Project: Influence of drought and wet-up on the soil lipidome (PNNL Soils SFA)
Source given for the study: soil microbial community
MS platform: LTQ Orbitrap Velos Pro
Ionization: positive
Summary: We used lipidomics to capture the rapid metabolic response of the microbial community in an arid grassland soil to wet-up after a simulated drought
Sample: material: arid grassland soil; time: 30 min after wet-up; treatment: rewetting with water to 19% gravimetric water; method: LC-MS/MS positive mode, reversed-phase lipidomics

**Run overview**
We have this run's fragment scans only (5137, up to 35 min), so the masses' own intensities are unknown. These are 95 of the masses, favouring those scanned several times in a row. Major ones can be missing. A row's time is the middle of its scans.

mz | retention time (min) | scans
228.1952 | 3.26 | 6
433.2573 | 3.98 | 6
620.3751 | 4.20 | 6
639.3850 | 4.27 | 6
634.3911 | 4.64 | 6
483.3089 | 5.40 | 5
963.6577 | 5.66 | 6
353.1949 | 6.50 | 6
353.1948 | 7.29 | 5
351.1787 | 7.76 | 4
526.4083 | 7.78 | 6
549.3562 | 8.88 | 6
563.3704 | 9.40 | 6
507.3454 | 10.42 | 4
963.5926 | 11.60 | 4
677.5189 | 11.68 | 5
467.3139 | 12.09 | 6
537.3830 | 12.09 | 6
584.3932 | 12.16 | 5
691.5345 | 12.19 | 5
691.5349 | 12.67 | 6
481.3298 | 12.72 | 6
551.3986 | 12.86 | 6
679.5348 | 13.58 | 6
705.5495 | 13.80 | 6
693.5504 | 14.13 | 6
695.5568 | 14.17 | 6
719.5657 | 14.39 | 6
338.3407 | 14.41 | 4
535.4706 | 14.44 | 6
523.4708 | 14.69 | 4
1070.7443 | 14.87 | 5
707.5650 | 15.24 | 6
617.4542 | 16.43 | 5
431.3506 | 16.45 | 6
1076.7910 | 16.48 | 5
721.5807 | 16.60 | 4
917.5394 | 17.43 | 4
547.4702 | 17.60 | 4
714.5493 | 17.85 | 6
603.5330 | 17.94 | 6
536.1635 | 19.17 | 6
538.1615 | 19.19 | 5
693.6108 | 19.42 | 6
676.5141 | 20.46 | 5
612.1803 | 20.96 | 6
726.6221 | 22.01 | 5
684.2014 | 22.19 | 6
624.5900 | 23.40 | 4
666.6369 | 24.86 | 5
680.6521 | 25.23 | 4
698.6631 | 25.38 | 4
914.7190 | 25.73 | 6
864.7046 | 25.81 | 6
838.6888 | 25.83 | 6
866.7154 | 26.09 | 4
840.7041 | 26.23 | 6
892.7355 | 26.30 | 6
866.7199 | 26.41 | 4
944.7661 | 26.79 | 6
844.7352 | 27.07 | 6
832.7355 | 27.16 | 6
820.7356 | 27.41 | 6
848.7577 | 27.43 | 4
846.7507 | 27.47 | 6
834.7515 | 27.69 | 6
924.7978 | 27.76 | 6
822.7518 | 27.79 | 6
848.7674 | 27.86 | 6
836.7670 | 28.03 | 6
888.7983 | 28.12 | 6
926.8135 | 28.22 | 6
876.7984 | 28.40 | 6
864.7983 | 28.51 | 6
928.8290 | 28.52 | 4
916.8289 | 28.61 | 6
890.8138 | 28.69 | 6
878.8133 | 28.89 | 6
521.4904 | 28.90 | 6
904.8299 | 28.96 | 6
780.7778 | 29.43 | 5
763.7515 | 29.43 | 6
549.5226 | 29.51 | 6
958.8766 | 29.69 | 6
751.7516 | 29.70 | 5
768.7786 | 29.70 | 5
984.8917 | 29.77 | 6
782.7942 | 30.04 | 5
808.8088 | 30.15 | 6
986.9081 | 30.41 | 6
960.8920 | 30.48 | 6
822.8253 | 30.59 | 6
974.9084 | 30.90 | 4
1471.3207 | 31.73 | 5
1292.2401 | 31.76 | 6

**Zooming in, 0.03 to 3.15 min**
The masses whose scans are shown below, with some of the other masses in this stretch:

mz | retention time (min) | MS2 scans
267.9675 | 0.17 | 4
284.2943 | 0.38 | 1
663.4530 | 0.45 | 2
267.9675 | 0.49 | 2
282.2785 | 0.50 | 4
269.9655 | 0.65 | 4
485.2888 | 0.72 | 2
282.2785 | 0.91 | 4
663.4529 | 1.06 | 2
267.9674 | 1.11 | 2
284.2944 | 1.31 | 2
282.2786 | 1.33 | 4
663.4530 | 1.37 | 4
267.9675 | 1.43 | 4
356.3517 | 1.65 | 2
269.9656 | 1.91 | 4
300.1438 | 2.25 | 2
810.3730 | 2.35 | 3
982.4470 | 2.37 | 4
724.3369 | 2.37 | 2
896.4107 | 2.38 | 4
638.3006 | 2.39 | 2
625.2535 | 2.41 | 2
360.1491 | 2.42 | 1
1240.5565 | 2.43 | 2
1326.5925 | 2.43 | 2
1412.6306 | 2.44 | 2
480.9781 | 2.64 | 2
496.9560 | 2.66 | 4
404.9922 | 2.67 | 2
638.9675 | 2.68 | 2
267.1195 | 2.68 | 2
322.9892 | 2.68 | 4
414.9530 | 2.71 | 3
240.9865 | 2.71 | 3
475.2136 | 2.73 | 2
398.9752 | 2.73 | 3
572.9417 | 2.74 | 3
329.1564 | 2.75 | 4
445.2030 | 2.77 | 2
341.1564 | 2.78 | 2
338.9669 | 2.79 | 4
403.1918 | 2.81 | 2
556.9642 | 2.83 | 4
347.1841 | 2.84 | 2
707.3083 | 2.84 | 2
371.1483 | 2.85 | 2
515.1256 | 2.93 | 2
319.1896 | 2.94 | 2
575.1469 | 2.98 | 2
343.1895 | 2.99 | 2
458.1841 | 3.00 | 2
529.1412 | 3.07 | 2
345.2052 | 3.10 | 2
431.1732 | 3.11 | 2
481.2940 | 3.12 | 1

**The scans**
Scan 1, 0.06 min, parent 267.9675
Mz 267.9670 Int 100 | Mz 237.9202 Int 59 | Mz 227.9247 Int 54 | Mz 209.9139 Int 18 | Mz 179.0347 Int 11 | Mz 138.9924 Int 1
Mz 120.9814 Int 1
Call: Likely inorganic or metal-containing ion. (p = 0.80)

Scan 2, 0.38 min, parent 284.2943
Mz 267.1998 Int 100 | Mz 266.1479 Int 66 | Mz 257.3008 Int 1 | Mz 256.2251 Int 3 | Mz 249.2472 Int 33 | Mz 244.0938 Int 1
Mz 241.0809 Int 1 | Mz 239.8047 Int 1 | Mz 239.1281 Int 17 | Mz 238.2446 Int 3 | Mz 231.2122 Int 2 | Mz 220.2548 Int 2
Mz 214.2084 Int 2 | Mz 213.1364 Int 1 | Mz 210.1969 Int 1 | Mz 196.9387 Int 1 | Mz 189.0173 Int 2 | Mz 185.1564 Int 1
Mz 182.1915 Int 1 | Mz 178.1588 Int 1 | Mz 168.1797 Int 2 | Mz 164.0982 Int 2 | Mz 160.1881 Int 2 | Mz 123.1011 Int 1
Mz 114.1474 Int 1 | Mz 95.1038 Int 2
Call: Best ion formula, uncertain: C18H38NO+. Some main peaks are unassigned, so the spectrum may be mixed.

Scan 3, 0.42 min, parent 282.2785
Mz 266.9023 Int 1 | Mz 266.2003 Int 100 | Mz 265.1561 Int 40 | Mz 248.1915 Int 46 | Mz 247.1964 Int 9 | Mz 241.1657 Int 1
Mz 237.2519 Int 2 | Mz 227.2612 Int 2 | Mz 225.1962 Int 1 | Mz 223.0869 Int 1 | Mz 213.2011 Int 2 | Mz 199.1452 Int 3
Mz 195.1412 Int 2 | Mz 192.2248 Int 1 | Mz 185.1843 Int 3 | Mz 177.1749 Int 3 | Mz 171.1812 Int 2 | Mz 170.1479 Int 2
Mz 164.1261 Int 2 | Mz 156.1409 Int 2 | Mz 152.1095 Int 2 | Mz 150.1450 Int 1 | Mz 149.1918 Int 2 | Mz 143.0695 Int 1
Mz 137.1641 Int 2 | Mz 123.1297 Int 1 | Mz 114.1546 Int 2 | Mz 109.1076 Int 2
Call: Best ion formula, uncertain: C18H36NO+. This scan alone may not settle the call. Some main peaks are unassigned, so the spectrum may be mixed.

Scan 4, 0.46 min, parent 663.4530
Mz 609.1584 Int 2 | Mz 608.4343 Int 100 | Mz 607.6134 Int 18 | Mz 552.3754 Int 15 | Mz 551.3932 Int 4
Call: [M+H]+ of C42H63O4P, probably Tris(2,4-di-tert-butylphenyl)phosphate, CC(C)(C)c1ccc(OP(=O)(Oc2ccc(C(C)(C)C)cc2C(C)(C)C)Oc2ccc(C(C)(C)C)cc2C(C)(C)C)c(C(C)(C)C)c1. (p = 0.77). Likely class: Organic phosphoric acids and derivatives. This scan alone may not settle the call.
Candidates for C42H63O4P [M+H]+, with the chance of each:
0.77 Tris(2,4-di-tert-butylphenyl)phosphate, CC(C)(C)c1ccc(OP(=O)(Oc2ccc(C(C)(C)C)cc2C(C)(C)C)Oc2ccc(C(C)(C)C)cc2C(C)(C)C)c(C(C)(C)C)c1
0.23 none of these
Assigned peaks:
608.4343: C39H61O3P+•

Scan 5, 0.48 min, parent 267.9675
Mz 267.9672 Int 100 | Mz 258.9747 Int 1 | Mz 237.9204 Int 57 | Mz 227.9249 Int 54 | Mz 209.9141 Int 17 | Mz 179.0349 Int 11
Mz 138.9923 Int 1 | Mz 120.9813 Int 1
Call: Likely inorganic or metal-containing ion. (p = 0.80)

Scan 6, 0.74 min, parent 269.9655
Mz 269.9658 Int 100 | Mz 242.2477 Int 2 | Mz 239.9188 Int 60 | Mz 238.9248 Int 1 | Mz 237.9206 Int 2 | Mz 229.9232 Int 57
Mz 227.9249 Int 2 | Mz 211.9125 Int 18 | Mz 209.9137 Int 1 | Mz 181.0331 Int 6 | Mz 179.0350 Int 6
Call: Likely inorganic or metal-containing ion. (p = 0.80)

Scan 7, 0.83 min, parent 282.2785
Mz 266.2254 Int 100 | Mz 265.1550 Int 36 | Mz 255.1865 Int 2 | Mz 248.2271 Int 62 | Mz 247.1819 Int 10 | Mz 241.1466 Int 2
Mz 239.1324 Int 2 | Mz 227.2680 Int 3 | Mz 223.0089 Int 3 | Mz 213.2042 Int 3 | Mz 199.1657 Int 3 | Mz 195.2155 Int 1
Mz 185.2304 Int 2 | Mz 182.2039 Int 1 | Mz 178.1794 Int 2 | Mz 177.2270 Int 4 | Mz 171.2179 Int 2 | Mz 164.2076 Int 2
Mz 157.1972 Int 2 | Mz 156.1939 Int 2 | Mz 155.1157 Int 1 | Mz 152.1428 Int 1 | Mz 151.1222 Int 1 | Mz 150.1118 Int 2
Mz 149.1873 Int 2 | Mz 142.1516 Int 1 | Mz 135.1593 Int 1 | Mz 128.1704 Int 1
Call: Best ion formula, uncertain: C18H36NO+. Some main peaks are unassigned, so the spectrum may be mixed.

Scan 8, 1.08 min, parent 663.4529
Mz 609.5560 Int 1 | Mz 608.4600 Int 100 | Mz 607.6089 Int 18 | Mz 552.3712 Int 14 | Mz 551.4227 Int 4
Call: Composition C42H64O4P+; not identified further. This scan alone may not settle the call. Some main peaks are unassigned, so the spectrum may be mixed.

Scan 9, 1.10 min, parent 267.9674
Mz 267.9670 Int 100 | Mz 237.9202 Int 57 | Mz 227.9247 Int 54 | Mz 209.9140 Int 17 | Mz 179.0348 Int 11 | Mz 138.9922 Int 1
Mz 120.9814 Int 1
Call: Likely inorganic or metal-containing ion. (p = 0.80)

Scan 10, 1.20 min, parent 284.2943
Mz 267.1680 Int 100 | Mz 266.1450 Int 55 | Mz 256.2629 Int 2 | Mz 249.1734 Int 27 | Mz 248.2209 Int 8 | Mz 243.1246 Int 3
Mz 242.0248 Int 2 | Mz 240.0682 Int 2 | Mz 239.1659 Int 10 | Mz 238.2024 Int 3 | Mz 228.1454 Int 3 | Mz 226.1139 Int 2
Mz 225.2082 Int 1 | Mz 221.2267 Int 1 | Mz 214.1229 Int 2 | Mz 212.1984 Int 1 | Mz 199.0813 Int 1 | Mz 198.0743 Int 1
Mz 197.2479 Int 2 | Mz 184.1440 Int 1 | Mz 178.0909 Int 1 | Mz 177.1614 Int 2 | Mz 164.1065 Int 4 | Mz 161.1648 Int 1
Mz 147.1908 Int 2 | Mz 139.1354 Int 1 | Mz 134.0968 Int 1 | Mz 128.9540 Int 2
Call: Best ion formula, uncertain: C18H38NO+. Some main peaks are unassigned, so the spectrum may be mixed.

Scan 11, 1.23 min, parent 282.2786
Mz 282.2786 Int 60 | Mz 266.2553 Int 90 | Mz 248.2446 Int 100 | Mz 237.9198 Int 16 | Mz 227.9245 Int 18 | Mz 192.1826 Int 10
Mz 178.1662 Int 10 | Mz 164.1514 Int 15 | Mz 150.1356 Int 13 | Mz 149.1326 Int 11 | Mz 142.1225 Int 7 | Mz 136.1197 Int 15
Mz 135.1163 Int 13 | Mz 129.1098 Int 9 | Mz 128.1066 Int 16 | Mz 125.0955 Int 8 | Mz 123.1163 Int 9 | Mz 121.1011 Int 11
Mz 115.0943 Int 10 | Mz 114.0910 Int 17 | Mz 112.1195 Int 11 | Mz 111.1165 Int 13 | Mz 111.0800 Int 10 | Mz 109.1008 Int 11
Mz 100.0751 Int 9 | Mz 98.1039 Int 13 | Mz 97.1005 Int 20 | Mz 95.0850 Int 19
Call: Composition C18H36NO+; not identified further. Some main peaks are unassigned, so the spectrum may be mixed.

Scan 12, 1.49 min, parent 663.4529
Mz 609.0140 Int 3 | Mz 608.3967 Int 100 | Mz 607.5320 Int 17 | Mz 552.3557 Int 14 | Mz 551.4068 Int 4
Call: [M+H]+ of C42H63O4P, probably Tris(2,4-di-tert-butylphenyl)phosphate, CC(C)(C)c1ccc(OP(=O)(Oc2ccc(C(C)(C)C)cc2C(C)(C)C)Oc2ccc(C(C)(C)C)cc2C(C)(C)C)c(C(C)(C)C)c1. (p = 0.77). Likely class: Organic phosphoric acids and derivatives. This scan alone may not settle the call.
Candidates for C42H63O4P [M+H]+, with the chance of each:
0.77 Tris(2,4-di-tert-butylphenyl)phosphate, CC(C)(C)c1ccc(OP(=O)(Oc2ccc(C(C)(C)C)cc2C(C)(C)C)Oc2ccc(C(C)(C)C)cc2C(C)(C)C)c(C(C)(C)C)c1
0.23 none of these
Assigned peaks:
608.3967: C38H57O4P+•

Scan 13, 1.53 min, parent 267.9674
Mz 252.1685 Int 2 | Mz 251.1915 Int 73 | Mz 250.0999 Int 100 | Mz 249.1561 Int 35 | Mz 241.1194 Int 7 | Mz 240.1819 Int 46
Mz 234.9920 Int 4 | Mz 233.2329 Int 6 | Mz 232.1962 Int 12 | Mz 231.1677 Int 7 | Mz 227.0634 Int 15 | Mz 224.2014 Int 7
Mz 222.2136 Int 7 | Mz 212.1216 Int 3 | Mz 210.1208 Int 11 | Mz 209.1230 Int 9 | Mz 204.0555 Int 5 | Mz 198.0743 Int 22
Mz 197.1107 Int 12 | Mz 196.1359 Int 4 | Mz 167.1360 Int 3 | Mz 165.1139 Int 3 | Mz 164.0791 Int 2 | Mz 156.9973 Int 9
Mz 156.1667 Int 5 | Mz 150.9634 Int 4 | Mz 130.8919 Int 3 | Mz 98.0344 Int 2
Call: Likely inorganic or metal-containing ion. This scan alone may not settle the call. (p = 0.78)

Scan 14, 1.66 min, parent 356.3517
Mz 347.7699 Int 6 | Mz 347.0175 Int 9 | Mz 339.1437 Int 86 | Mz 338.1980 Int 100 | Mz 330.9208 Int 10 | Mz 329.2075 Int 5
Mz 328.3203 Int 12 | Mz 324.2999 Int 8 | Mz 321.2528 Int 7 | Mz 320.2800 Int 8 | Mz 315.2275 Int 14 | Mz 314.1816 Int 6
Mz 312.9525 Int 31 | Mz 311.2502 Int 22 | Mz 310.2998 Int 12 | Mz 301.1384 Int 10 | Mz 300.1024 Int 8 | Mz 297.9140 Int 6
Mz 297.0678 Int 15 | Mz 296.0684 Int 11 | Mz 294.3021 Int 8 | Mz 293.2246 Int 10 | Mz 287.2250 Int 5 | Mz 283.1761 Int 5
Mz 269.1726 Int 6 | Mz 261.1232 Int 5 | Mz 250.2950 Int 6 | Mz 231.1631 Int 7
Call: Best ion formula, uncertain: C22H46NO2+. Some main peaks are unassigned, so the spectrum may be mixed.

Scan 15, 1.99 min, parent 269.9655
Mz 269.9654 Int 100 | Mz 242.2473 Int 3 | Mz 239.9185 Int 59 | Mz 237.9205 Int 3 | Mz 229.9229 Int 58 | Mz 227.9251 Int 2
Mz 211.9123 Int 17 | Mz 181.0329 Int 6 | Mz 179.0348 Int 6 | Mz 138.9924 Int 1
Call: Likely inorganic or metal-containing ion. (p = 0.80)

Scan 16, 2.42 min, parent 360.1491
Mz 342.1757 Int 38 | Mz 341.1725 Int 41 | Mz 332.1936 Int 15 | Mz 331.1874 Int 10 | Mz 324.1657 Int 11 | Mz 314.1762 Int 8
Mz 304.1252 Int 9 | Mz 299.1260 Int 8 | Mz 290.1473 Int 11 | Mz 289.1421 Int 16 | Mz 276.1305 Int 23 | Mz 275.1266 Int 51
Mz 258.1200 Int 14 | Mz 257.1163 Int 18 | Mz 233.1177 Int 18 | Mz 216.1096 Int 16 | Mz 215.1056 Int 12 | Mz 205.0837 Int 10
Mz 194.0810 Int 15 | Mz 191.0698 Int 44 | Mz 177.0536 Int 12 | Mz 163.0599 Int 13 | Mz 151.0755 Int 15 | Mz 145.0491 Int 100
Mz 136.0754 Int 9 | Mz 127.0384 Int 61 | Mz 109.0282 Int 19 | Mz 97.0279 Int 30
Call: Best ion formula, uncertain: C12H26NO11+. (p = 0.84).
Assigned peaks:
97.0279: C5H5O2+
109.0282: C6H5O2+
127.0384: C6H7O3+
145.0491: C6H9O4+
151.0755: C9H11O2+
163.0599: C6H11O5+
177.0536: C10H9O3+
191.0698: C11H11O3+
194.0810: C10H12NO3+

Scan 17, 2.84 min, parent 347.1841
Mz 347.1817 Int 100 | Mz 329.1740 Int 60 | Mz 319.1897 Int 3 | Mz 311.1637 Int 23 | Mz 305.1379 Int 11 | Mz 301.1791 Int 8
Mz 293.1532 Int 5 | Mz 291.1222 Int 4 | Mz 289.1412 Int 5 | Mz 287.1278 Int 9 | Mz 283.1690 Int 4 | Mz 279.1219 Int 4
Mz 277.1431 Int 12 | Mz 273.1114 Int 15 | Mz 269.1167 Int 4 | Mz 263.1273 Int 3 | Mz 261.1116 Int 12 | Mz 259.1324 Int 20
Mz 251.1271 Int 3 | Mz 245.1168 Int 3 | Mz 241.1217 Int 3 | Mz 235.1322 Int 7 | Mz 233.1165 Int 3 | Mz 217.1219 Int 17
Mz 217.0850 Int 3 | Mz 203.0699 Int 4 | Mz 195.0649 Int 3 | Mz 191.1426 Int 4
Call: Composition C20H27O5+; not identified further. (p = 0.99).
Assigned peaks:
191.1426: C13H19O+
195.0649: C10H11O4+
203.0699: C12H11O3+
217.0850: C13H13O3+
217.1219: C14H17O2+
233.1165: C14H17O3+
235.1322: C14H19O3+
241.1217: C16H17O2+
245.1168: C15H17O3+
251.1271: C14H19O4+ (C6H8O lost)
259.1324: C16H19O3+ (C4H8O2 lost)
261.1116: C15H17O4+ (C5H10O lost)
263.1273: C15H19O4+ (C5H8O lost)
269.1167: C17H17O3+
273.1114: C16H17O4+ (C4H10O lost)
277.1431: C16H21O4+ (C4H6O lost)
279.1219: C15H19O5+ (C5H8 lost)
283.1690: C19H23O2+ (CH2O2 + H2O lost)
287.1278: C17H19O4+ (C3H8O lost)
289.1412: C17H21O4+ (C3H6O lost)
291.1222: C16H19O5+ (C4H8 lost)
293.1532: C20H21O2+ (3 H2O lost)
301.1791: C19H25O3+ (CH2O2 lost)
305.1379: C17H21O5+ (C3H6 lost)
311.1637: C20H23O3+ (2 H2O lost)
319.1897: C19H27O4+ (CO lost)
329.1740: C20H25O4+ (H2O lost)
347.1817: C20H27O5+ (precursor)

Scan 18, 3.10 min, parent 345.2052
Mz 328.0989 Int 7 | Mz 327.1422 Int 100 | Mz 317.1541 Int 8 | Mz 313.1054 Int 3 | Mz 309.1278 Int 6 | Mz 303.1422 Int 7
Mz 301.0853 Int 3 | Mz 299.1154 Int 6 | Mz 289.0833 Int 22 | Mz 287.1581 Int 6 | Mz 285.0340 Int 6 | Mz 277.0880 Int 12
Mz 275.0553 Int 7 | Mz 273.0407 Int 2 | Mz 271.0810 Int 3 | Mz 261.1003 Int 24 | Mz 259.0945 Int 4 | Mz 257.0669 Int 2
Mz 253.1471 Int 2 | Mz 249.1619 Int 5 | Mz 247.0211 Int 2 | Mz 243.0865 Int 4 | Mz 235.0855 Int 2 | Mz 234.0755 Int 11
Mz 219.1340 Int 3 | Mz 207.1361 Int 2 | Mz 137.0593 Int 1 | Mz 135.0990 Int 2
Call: Composition C21H29O4+; not identified further. This scan alone may not settle the call. Some main peaks are unassigned, so the spectrum may be mixed.

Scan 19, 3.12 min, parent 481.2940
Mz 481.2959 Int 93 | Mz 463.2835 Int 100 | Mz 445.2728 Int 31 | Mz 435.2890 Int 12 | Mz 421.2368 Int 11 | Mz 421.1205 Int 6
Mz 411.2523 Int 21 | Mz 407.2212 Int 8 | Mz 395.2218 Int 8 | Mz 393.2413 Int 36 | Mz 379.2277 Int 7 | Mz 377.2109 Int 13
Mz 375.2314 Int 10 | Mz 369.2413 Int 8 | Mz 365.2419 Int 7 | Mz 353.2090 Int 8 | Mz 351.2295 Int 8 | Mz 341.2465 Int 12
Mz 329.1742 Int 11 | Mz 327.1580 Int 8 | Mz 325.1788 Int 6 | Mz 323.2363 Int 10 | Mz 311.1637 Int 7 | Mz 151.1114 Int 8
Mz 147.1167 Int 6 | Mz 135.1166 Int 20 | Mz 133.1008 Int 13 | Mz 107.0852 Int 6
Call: Precursor ion composition C30H41O5+; no structure assigned.
Assigned peaks:
107.0852: C8H11+
133.1008: C10H13+
135.1166: C10H15+
147.1167: C11H15+
151.1114: C10H15O+
311.1637: C20H23O3+
323.2363: C23H31O+
325.1788: C21H25O3+
327.1580: C20H23O4+
329.1742: C20H25O4+
341.2465: C23H33O2+
351.2295: C24H31O2+
353.2090: C23H29O3+
369.2413: C24H33O3+
375.2314: C26H31O2+
377.2109: C25H29O3+
393.2413: C26H33O3+ (C4H8O2 lost)
395.2218: C25H31O4+ (C5H10O lost)
407.2212: C26H31O4+ (C4H10O lost)
411.2523: C26H35O4+ (C4H6O lost)
421.2368: C27H33O4+ (C3H8O lost)
435.2890: C29H39O3+ (CH2O2 lost)
445.2728: C30H37O3+ (2 H2O lost)
463.2835: C30H39O4+ (H2O lost)
481.2959: C30H41O5+ (precursor)

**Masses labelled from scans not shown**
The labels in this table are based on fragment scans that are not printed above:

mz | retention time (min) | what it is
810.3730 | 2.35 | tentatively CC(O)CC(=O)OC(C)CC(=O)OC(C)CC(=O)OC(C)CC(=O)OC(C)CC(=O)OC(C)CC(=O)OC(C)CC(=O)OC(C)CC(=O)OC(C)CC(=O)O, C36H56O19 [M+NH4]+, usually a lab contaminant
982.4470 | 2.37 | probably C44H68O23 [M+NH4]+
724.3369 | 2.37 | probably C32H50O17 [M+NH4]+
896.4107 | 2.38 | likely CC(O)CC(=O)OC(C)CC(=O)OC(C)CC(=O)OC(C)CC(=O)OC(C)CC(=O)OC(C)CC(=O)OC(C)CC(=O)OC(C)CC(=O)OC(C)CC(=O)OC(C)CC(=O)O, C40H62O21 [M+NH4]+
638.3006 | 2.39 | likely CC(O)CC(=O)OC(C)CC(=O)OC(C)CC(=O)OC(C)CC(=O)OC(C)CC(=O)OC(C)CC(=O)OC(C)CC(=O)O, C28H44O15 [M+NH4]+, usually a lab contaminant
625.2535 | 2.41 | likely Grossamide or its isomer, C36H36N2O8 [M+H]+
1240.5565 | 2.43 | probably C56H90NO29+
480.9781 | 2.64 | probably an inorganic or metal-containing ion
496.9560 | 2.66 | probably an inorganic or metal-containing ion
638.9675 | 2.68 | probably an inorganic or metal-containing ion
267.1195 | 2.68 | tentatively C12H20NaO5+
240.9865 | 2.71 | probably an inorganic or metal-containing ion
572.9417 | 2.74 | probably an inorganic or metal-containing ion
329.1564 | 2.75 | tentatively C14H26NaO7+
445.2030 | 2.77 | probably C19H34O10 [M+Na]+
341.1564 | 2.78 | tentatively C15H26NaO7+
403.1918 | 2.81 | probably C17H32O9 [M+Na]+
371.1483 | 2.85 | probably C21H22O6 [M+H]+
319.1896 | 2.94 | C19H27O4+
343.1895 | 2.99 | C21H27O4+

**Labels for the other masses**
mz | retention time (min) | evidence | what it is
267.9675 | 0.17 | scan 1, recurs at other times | probably an inorganic or metal-containing ion (perhaps background, or a peak's tail)
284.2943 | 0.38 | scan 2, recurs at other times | tentatively C18H38NO+ (the spectrum may be mixed) (perhaps background, or a peak's tail)
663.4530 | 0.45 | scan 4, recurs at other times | likely Tris(2,4-di-tert-butylphenyl)phosphate, C42H63O4P [M+H]+, usually a lab contaminant (perhaps background, or a peak's tail)
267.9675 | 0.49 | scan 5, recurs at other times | probably an inorganic or metal-containing ion (perhaps background, or a peak's tail)
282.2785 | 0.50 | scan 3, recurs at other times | tentatively C18H36NO+ (the spectrum may be mixed) (perhaps background, or a peak's tail)
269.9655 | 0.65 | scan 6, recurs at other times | probably an inorganic or metal-containing ion (perhaps background, or a peak's tail)
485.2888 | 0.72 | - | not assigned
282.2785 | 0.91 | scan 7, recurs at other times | tentatively C18H36NO+ (the spectrum may be mixed) (perhaps background, or a peak's tail)
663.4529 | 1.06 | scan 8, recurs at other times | probably C42H64O4P+ (the spectrum may be mixed) (perhaps background, or a peak's tail)
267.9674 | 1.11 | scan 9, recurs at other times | probably an inorganic or metal-containing ion (perhaps background, or a peak's tail)
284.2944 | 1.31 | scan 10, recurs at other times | tentatively C18H38NO+ (the spectrum may be mixed) (perhaps background, or a peak's tail)
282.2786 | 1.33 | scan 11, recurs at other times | probably C18H36NO+ (the spectrum may be mixed) (perhaps background, or a peak's tail)
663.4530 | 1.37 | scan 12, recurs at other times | likely Tris(2,4-di-tert-butylphenyl)phosphate, C42H63O4P [M+H]+, usually a lab contaminant (perhaps background, or a peak's tail)
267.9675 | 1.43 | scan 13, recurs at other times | probably an inorganic or metal-containing ion (perhaps background, or a peak's tail)
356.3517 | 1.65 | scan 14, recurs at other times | tentatively C22H46NO2+ (the spectrum may be mixed) (perhaps background, or a peak's tail)
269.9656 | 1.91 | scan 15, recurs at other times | probably an inorganic or metal-containing ion (perhaps background, or a peak's tail)
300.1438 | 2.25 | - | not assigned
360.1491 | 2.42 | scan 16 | tentatively C12H26NO11+
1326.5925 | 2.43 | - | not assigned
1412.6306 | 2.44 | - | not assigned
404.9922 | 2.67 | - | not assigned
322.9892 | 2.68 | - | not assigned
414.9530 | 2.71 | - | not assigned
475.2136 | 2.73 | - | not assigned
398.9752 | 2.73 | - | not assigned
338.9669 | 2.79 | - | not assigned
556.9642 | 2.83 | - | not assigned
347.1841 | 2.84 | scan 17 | C20H27O5+
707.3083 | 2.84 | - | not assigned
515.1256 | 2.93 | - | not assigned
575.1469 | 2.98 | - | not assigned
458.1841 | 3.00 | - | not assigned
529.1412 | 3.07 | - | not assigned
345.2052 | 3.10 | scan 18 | probably C21H29O4+ (the spectrum may be mixed)
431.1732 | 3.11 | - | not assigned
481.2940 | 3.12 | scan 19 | C30H41O5+